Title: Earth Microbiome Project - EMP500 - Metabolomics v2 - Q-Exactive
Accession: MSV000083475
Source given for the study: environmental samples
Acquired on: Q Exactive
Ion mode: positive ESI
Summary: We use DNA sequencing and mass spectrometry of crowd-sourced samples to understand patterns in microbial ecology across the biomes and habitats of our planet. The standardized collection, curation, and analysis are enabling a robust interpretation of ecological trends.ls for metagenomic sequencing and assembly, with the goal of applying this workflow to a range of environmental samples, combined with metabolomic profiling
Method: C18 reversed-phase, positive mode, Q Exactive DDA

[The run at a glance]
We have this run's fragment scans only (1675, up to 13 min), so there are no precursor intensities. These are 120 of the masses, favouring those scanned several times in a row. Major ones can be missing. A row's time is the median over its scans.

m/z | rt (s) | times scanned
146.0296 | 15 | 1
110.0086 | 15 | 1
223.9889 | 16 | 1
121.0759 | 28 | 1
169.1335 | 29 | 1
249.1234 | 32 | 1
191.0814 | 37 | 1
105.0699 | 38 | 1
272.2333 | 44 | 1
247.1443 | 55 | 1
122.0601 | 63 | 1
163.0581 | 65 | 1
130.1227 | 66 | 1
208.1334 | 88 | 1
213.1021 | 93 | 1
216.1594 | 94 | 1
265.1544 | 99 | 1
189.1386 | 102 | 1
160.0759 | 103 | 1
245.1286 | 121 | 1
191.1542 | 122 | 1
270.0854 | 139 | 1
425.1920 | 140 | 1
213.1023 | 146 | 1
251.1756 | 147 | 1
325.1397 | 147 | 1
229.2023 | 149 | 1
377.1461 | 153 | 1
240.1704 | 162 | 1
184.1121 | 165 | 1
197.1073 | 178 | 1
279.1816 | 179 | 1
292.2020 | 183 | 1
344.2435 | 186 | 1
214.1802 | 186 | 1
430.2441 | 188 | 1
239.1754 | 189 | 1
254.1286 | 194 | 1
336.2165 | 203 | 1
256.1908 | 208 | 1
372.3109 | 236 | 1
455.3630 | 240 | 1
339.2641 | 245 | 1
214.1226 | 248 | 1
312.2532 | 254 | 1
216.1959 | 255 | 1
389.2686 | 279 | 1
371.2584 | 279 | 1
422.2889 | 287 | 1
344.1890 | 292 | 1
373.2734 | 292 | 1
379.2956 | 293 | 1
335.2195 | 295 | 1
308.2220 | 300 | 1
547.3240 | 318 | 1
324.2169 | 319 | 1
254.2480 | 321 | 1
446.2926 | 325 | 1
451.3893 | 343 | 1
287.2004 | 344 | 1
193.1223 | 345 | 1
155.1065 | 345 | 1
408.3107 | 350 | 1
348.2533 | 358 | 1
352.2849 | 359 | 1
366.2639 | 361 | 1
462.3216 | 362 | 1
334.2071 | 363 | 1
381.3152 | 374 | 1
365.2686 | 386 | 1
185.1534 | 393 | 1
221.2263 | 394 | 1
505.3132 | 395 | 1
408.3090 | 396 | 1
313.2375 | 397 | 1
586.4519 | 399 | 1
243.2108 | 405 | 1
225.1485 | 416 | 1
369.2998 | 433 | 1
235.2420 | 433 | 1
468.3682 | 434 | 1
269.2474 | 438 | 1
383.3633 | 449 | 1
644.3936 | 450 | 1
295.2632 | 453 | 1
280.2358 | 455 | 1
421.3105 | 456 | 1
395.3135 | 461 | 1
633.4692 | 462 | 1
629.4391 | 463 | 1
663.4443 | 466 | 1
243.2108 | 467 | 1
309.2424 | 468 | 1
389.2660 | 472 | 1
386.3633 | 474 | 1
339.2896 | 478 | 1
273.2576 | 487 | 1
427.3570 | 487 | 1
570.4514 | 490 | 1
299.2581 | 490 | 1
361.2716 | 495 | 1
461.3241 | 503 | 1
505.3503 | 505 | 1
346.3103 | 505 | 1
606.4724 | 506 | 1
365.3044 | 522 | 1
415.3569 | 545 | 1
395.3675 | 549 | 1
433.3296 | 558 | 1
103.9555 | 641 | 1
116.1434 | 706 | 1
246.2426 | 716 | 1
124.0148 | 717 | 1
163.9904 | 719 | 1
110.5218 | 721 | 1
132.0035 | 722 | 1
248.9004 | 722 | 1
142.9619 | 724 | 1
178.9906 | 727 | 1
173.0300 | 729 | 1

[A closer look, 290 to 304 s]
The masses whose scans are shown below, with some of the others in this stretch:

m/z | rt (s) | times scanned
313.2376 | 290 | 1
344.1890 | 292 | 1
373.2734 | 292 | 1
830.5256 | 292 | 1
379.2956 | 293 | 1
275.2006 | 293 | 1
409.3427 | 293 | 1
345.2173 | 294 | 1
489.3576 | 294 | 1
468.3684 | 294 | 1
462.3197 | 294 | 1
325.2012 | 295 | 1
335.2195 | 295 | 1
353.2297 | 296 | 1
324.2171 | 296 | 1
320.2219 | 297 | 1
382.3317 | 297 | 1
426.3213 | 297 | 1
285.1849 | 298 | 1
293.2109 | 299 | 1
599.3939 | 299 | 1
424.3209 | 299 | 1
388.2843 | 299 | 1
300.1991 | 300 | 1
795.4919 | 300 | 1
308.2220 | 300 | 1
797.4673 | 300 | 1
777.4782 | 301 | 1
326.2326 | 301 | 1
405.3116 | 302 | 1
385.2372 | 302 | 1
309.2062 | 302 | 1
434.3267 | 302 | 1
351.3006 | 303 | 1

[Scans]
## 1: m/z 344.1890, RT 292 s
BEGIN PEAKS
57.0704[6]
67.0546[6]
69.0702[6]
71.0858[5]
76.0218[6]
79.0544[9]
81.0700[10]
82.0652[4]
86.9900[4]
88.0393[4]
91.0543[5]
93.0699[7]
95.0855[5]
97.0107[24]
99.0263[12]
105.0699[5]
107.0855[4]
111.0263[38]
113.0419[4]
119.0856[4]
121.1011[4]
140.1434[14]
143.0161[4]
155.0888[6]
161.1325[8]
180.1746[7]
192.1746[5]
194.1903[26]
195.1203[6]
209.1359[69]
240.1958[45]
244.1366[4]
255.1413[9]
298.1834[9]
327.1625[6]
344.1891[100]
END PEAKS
The ion is C17H30NO4S+. Estimated probability 0.92. Likely class: Carboxylic acids and derivatives.
Annotated peaks:
m/z 57.0704 C4H9+
m/z 67.0546 C5H7+
m/z 69.0702 C5H9+
m/z 71.0858 C5H11+
m/z 76.0218 C2H6NS+
m/z 79.0544 C6H7+
m/z 81.0700 C6H9+
m/z 82.0652 C5H8N+
m/z 86.9900 C3H3OS+
m/z 88.0393 C3H6NO2+
m/z 91.0543 C7H7+
m/z 93.0699 C7H9+
m/z 95.0855 C7H11+
m/z 97.0107 C5H5S+
m/z 99.0263 C5H7S+
m/z 105.0699 C8H9+
m/z 107.0855 C8H11+
m/z 111.0263 C6H7S+
m/z 113.0419 C6H9S+
m/z 119.0856 C9H11+
m/z 140.1434 C9H18N+
m/z 143.0161 C6H7O2S+
m/z 155.0888 C9H15S+
m/z 161.1325 C12H17+
m/z 180.1746 C12H22N+
m/z 192.1746 C13H22N+
m/z 194.1903 C13H24N+
m/z 195.1203 C12H19S+
m/z 209.1359 C13H21S+
m/z 240.1958 C14H26NO2+
m/z 244.1366 C12H22NO2S+
m/z 255.1413 C14H23O2S+
m/z 298.1834 C16H28NO2S+
m/z 327.1625 C17H27O4S+
m/z 344.1891 precursor

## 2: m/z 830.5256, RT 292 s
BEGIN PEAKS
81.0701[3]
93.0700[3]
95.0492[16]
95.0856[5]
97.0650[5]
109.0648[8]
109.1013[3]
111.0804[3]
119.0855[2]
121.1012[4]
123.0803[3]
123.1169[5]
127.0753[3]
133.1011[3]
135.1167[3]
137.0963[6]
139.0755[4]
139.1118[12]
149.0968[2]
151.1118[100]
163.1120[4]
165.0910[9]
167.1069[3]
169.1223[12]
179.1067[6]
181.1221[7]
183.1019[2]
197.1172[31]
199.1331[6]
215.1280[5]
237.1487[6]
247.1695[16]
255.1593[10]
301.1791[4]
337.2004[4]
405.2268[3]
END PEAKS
Ion C43H76NO14+, likely [M+NH4]+ of C43H72O14; structure open. Estimated probability 0.76.
Annotated peaks:
m/z 95.0492 C6H7O+
m/z 95.0856 C7H11+
m/z 97.0650 C6H9O+
m/z 109.0648 C7H9O+
m/z 123.1169 C9H15+
m/z 137.0963 C9H13O+
m/z 139.1118 C9H15O+
m/z 151.1118 C10H15O+
m/z 163.1120 C11H15O+
m/z 165.0910 C10H13O2+
m/z 169.1223 C10H17O2+
m/z 179.1067 C11H15O2+
m/z 181.1221 C11H17O2+
m/z 197.1172 C11H17O3+
m/z 199.1331 C11H19O3+
m/z 215.1280 C11H19O4+
m/z 237.1487 C14H21O3+
m/z 247.1695 C16H23O2+
m/z 255.1593 C14H23O4+

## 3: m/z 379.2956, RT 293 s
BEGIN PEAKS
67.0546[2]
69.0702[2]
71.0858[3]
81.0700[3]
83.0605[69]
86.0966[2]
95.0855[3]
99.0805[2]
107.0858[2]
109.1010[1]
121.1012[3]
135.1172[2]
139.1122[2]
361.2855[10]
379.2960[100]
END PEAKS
The ion is C22H39N2O3+. Estimated probability 0.99.
Candidates for C22H38N2O3 [M+H]+, with the chance of each:
O=C(O)C=CC(CCCCCCCCCCCCCCO)NC1=NC=CC1 (in silico) (0.21)
none of these (0.79)
Annotated peaks:
m/z 81.0700 C6H9+
m/z 83.0605 C4H7N2+
m/z 95.0855 C7H11+
m/z 361.2855 C22H37N2O2+
m/z 379.2960 precursor

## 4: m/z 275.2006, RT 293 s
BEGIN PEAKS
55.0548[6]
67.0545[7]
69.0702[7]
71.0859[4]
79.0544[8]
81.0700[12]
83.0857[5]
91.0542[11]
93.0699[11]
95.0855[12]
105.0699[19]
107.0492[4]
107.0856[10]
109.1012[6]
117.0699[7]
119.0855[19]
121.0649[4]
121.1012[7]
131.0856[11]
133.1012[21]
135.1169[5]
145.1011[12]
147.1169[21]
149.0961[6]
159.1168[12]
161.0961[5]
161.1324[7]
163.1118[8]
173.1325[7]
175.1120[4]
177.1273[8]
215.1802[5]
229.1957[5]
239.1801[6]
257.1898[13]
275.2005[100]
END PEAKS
The ion is C18H27O2+. Estimated probability 1.00. Likely class: Fatty Acyls.
Annotated peaks:
m/z 55.0548 C4H7+
m/z 67.0545 C5H7+
m/z 69.0702 C5H9+
m/z 71.0859 C5H11+
m/z 79.0544 C6H7+
m/z 81.0700 C6H9+
m/z 83.0857 C6H11+
m/z 91.0542 C7H7+
m/z 93.0699 C7H9+
m/z 95.0855 C7H11+
m/z 105.0699 C8H9+
m/z 107.0492 C7H7O+
m/z 107.0856 C8H11+
m/z 109.1012 C8H13+
m/z 117.0699 C9H9+
m/z 119.0855 C9H11+
m/z 121.0649 C8H9O+
m/z 131.0856 C10H11+
m/z 133.1012 C10H13+
m/z 135.1169 C10H15+
m/z 145.1011 C11H13+
m/z 147.1169 C11H15+
m/z 149.0961 C10H13O+
m/z 159.1168 C12H15+
m/z 161.0961 C11H13O+
m/z 161.1324 C12H17+
m/z 163.1118 C11H15O+
m/z 173.1325 C13H17+
m/z 175.1120 C12H15O+
m/z 177.1273 C12H17O+
m/z 215.1802 C16H23+
m/z 229.1957 C17H25+
m/z 239.1801 C18H23+
m/z 257.1898 C18H25O+
m/z 275.2005 precursor

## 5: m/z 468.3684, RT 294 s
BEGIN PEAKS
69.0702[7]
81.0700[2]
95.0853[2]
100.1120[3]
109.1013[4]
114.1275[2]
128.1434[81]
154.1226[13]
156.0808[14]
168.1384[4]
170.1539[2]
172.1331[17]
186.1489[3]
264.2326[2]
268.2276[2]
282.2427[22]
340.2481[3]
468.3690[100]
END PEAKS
Best ion formula, uncertain: C27H50NO5+. Estimated probability 0.69.
Annotated peaks:
m/z 69.0702 C5H9+
m/z 109.1013 C8H13+
m/z 128.1434 C8H18N+
m/z 154.1226 C9H16NO+
m/z 156.0808 C11H10N+
m/z 168.1384 C10H18NO+
m/z 172.1331 C9H18NO2+
m/z 186.1489 C10H20NO2+
m/z 282.2427 C17H32NO2+
m/z 340.2481 C19H34NO4+
m/z 468.3690 precursor

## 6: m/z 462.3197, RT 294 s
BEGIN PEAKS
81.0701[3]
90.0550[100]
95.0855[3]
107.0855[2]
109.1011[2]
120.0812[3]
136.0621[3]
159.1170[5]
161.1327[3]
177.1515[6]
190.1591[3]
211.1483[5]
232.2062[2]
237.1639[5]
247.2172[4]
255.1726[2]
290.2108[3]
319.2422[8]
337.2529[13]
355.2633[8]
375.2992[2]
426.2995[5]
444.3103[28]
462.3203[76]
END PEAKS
Ion C27H44NO5+, likely [M+H]+ of C27H43NO5; structure open. Estimated probability 0.80.
Annotated peaks:
m/z 90.0550 C3H8NO2+
m/z 159.1170 C12H15+
m/z 211.1483 C16H19+
m/z 237.1639 C18H21+
m/z 319.2422 C24H31+
m/z 337.2529 C24H33O+
m/z 355.2633 C24H35O2+
m/z 426.2995 C27H40NO3+
m/z 444.3103 C27H42NO4+
m/z 462.3203 precursor

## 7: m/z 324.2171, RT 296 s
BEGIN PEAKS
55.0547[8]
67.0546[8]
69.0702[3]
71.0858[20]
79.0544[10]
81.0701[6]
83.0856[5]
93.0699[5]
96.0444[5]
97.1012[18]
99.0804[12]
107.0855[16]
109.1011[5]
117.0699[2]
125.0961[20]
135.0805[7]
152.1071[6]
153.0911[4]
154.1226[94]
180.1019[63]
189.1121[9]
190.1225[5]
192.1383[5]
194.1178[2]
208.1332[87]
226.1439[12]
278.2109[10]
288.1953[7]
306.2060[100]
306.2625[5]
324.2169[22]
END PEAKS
Ion C18H30NO4+, likely [M+H]+ of C18H29NO4; structure open. Estimated probability 0.94.
Annotated peaks:
m/z 55.0547 C4H7+
m/z 67.0546 C5H7+
m/z 71.0858 C5H11+
m/z 79.0544 C6H7+
m/z 81.0701 C6H9+
m/z 83.0856 C6H11+
m/z 93.0699 C7H9+
m/z 96.0444 C5H6NO+
m/z 97.1012 C7H13+
m/z 99.0804 C6H11O+
m/z 107.0855 C8H11+
m/z 109.1011 C8H13+
m/z 125.0961 C8H13O+
m/z 135.0805 C9H11O+
m/z 152.1071 C9H14NO+
m/z 153.0911 C9H13O2+
m/z 154.1226 C9H16NO+
m/z 180.1019 C10H14NO2+
m/z 189.1121 C9H17O4+
m/z 190.1225 C12H16NO+
m/z 192.1383 C12H18NO+
m/z 208.1332 C12H18NO2+
m/z 226.1439 C12H20NO3+
m/z 278.2109 C17H28NO2+
m/z 288.1953 C18H26NO2+
m/z 306.2060 C18H28NO3+
m/z 324.2169 precursor

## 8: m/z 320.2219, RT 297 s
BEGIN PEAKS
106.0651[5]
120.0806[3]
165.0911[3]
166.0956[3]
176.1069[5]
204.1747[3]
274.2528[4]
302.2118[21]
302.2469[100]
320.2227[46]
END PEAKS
Ion C19H30NO3+, likely [M+H]+ of C19H29NO3; structure open.

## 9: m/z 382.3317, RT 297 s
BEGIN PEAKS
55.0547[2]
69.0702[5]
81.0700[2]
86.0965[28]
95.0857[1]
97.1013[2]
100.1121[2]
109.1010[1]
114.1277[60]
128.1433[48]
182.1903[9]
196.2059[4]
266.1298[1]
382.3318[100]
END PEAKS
Best ion formula, uncertain: C23H44NO3+. Estimated probability 0.87.
Annotated peaks:
m/z 69.0702 C5H9+
m/z 86.0965 C5H12N+
m/z 114.1277 C7H16N+
m/z 128.1433 C8H18N+
m/z 182.1903 C12H24N+
m/z 196.2059 C13H26N+
m/z 382.3318 precursor

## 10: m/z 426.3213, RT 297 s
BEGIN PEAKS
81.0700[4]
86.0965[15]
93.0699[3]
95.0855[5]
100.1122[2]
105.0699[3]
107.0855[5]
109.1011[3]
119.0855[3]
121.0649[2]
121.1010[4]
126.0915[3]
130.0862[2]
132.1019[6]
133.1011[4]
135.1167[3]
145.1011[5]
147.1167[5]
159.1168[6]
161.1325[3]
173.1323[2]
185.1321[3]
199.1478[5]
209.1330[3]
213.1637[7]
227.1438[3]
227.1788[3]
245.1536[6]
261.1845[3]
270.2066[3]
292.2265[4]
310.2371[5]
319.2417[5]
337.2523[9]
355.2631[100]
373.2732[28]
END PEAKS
The ion is C24H44NO5+. Estimated probability 1.00.
Annotated peaks:
m/z 81.0700 C6H9+
m/z 95.0855 C7H11+
m/z 107.0855 C8H11+
m/z 145.1011 C11H13+
m/z 147.1167 C11H15+
m/z 159.1168 C12H15+
m/z 199.1478 C15H19+
m/z 213.1637 C16H21+
m/z 310.2371 C18H32NO3+
m/z 337.2523 C24H33O+
m/z 355.2631 C24H35O2+
m/z 373.2732 C24H37O3+

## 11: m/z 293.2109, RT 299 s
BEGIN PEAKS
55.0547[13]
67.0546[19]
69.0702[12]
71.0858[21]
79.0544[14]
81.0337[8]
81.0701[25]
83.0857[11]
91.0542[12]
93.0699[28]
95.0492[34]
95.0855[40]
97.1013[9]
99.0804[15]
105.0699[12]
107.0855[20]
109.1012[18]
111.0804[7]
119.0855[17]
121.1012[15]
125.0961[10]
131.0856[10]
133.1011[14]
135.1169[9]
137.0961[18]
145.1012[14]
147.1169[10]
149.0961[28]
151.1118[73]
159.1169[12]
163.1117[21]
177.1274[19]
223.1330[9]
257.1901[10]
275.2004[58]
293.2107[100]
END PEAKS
The ion is C18H29O3+. Estimated probability 1.00.
Annotated peaks:
m/z 55.0547 C4H7+
m/z 67.0546 C5H7+
m/z 69.0702 C5H9+
m/z 71.0858 C5H11+
m/z 79.0544 C6H7+
m/z 81.0337 C5H5O+
m/z 81.0701 C6H9+
m/z 83.0857 C6H11+
m/z 91.0542 C7H7+
m/z 93.0699 C7H9+
m/z 95.0492 C6H7O+
m/z 95.0855 C7H11+
m/z 97.1013 C7H13+
m/z 99.0804 C6H11O+
m/z 105.0699 C8H9+
m/z 107.0855 C8H11+
m/z 109.1012 C8H13+
m/z 111.0804 C7H11O+
m/z 119.0855 C9H11+
m/z 125.0961 C8H13O+
m/z 131.0856 C10H11+
m/z 133.1011 C10H13+
m/z 135.1169 C10H15+
m/z 137.0961 C9H13O+
m/z 145.1012 C11H13+
m/z 147.1169 C11H15+
m/z 149.0961 C10H13O+
m/z 151.1118 C10H15O+
m/z 159.1169 C12H15+
m/z 163.1117 C11H15O+
m/z 177.1274 C12H17O+
m/z 223.1330 C13H19O3+
m/z 257.1901 C18H25O+
m/z 275.2004 C18H27O2+
m/z 293.2107 precursor

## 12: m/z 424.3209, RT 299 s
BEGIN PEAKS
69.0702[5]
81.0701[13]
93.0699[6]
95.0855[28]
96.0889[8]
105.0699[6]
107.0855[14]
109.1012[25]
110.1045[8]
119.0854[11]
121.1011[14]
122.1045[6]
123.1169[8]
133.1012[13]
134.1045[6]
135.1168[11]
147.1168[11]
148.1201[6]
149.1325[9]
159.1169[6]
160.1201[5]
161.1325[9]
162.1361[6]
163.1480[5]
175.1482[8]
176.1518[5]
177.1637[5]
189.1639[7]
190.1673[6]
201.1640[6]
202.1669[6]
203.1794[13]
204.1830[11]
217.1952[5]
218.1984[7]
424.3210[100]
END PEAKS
Best ion formula, uncertain: C28H42NO2+. Estimated probability 0.57.
Annotated peaks:
m/z 69.0702 C5H9+
m/z 81.0701 C6H9+
m/z 93.0699 C7H9+
m/z 95.0855 C7H11+
m/z 105.0699 C8H9+
m/z 107.0855 C8H11+
m/z 109.1012 C8H13+
m/z 119.0854 C9H11+
m/z 123.1169 C9H15+
m/z 133.1012 C10H13+
m/z 135.1168 C10H15+
m/z 147.1168 C11H15+
m/z 149.1325 C11H17+
m/z 159.1169 C12H15+
m/z 161.1325 C12H17+
m/z 163.1480 C12H19+
m/z 175.1482 C13H19+
m/z 177.1637 C13H21+
m/z 189.1639 C14H21+
m/z 201.1640 C15H21+
m/z 203.1794 C15H23+
m/z 217.1952 C16H25+
m/z 424.3210 precursor

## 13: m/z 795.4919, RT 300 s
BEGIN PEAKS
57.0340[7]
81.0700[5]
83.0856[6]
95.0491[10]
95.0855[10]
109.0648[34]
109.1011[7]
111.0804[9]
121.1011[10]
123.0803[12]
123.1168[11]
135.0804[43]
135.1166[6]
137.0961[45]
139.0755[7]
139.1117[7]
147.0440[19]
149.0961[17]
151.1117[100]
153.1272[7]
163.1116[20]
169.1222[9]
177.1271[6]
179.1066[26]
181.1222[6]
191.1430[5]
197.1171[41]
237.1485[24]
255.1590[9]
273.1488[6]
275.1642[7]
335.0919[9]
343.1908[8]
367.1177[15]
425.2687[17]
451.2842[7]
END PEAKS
Low-mass fragments fit 169.1222 C10H17O2+, 163.1116 C11H15O+, 153.1272 C10H17O+, 151.1117 C10H15O+, 149.0961 C10H13O+, 139.1117 C9H15O+, 139.0755 C8H11O2+, 137.0961 C9H13O+, 135.1166 C10H15+, 135.0804 C9H11O+, 123.1168 C9H15+, 123.0803 C8H11O+, 111.0804 C7H11O+, 109.1011 C8H13+, 109.0648 C7H9O+, 95.0855 C7H11+, 95.0491 C6H7O+, 83.0856 C6H11+, 81.0700 C6H9+, 57.0340 C3H5O+. Formula: undetermined. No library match.

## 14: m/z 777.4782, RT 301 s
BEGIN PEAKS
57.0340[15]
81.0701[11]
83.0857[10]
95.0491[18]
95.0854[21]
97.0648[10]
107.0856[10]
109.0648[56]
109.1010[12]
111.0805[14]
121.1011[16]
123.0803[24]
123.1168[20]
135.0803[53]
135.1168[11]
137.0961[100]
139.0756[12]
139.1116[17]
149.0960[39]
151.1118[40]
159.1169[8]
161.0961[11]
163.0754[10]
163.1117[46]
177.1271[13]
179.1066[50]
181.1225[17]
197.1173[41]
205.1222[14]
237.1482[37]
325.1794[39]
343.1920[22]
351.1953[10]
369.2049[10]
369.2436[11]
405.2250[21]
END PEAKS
Best ion formula, uncertain: C43H69O12+. Estimated probability 0.61.
Candidates for C43H68O12 [M+H]+, with the chance of each:
Antibiotic PC 766B, CC=CC=CC1OC(O)(C(C)C(O)C(C)C2OC(=O)C(OC)=CC(C)=CC(C)C(O)C(C)CC(C)=CC=CC2OC)CC(OC2CC(O)C(O)C(C)O2)C1C (0.21)
none of these (0.79)
Annotated peaks:
m/z 57.0340 C3H5O+
m/z 81.0701 C6H9+
m/z 83.0857 C6H11+
m/z 95.0491 C6H7O+
m/z 95.0854 C7H11+
m/z 97.0648 C6H9O+
m/z 107.0856 C8H11+
m/z 109.0648 C7H9O+
m/z 109.1010 C8H13+
m/z 111.0805 C7H11O+
m/z 123.0803 C8H11O+
m/z 123.1168 C9H15+
m/z 135.0803 C9H11O+
m/z 135.1168 C10H15+
m/z 137.0961 C9H13O+
m/z 139.0756 C8H11O2+
m/z 139.1116 C9H15O+
m/z 149.0960 C10H13O+
m/z 151.1118 C10H15O+
m/z 159.1169 C12H15+
m/z 161.0961 C11H13O+
m/z 163.0754 C10H11O2+
m/z 163.1117 C11H15O+
m/z 177.1271 C12H17O+
m/z 179.1066 C11H15O2+
m/z 181.1225 C11H17O2+
m/z 197.1173 C11H17O3+
m/z 205.1222 C13H17O2+
m/z 237.1482 C14H21O3+
m/z 325.1794 C21H25O3+
m/z 351.1953 C23H27O3+
m/z 369.2049 C23H29O4+
m/z 369.2436 C24H33O3+

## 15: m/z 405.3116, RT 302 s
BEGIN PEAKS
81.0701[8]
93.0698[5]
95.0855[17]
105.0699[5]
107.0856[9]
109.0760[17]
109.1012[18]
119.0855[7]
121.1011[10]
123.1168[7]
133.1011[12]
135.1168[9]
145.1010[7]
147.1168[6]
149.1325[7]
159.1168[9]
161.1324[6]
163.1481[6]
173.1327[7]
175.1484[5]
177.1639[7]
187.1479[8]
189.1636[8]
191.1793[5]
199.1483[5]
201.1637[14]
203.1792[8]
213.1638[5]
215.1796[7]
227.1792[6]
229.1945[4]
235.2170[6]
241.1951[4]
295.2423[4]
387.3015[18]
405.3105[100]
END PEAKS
Best ion formula, uncertain: C24H41N2O3+. Estimated probability 0.52.
Annotated peaks:
m/z 81.0701 C6H9+
m/z 93.0698 C7H9+
m/z 95.0855 C7H11+
m/z 105.0699 C8H9+
m/z 107.0856 C8H11+
m/z 109.0760 C6H9N2+
m/z 109.1012 C8H13+
m/z 119.0855 C9H11+
m/z 123.1168 C9H15+
m/z 133.1011 C10H13+
m/z 135.1168 C10H15+
m/z 145.1010 C11H13+
m/z 147.1168 C11H15+
m/z 149.1325 C11H17+
m/z 159.1168 C12H15+
m/z 161.1324 C12H17+
m/z 163.1481 C12H19+
m/z 173.1327 C13H17+
m/z 175.1484 C13H19+
m/z 177.1639 C13H21+
m/z 187.1479 C14H19+
m/z 189.1636 C14H21+
m/z 191.1793 C14H23+
m/z 199.1483 C15H19+
m/z 201.1637 C15H21+
m/z 203.1792 C15H23+
m/z 213.1638 C16H21+
m/z 215.1796 C16H23+
m/z 227.1792 C17H23+
m/z 229.1945 C17H25+
m/z 235.2170 C15H27N2+
m/z 241.1951 C18H25+
m/z 295.2423 C22H31+
m/z 387.3015 C24H39N2O2+
m/z 405.3105 precursor

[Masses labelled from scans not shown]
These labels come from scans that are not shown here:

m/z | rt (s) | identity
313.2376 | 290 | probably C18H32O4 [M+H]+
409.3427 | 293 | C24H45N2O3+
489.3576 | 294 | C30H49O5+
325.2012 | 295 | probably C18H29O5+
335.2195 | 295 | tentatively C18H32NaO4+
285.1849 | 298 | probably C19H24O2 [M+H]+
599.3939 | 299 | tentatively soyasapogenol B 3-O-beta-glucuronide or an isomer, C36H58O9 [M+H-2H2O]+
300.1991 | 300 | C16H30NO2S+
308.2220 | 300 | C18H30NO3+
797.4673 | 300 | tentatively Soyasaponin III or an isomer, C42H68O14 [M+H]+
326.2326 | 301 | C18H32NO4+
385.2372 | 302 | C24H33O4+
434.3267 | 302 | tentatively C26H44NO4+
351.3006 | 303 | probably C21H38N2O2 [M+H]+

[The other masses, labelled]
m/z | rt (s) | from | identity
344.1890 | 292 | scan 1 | C17H30NO4S+
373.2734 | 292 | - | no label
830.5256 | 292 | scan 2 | probably C43H72O14 [M+NH4]+
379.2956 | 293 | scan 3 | C22H39N2O3+
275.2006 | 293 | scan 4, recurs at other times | C18H27O2+ (perhaps background, or a peak's tail)
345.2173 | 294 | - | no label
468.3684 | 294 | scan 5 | tentatively C27H50NO5+
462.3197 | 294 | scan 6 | probably C27H43NO5 [M+H]+
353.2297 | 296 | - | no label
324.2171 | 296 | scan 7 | probably C18H29NO4 [M+H]+
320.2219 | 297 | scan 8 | probably C19H29NO3 [M+H]+
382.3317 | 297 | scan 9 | tentatively C23H44NO3+
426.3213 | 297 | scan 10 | C24H44NO5+
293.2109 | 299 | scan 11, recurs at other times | C18H29O3+ (perhaps background, or a peak's tail)
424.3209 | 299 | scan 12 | tentatively C28H42NO2+
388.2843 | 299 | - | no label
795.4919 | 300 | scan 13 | no label
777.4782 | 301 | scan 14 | tentatively C43H69O12+
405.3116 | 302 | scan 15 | tentatively C24H41N2O3+
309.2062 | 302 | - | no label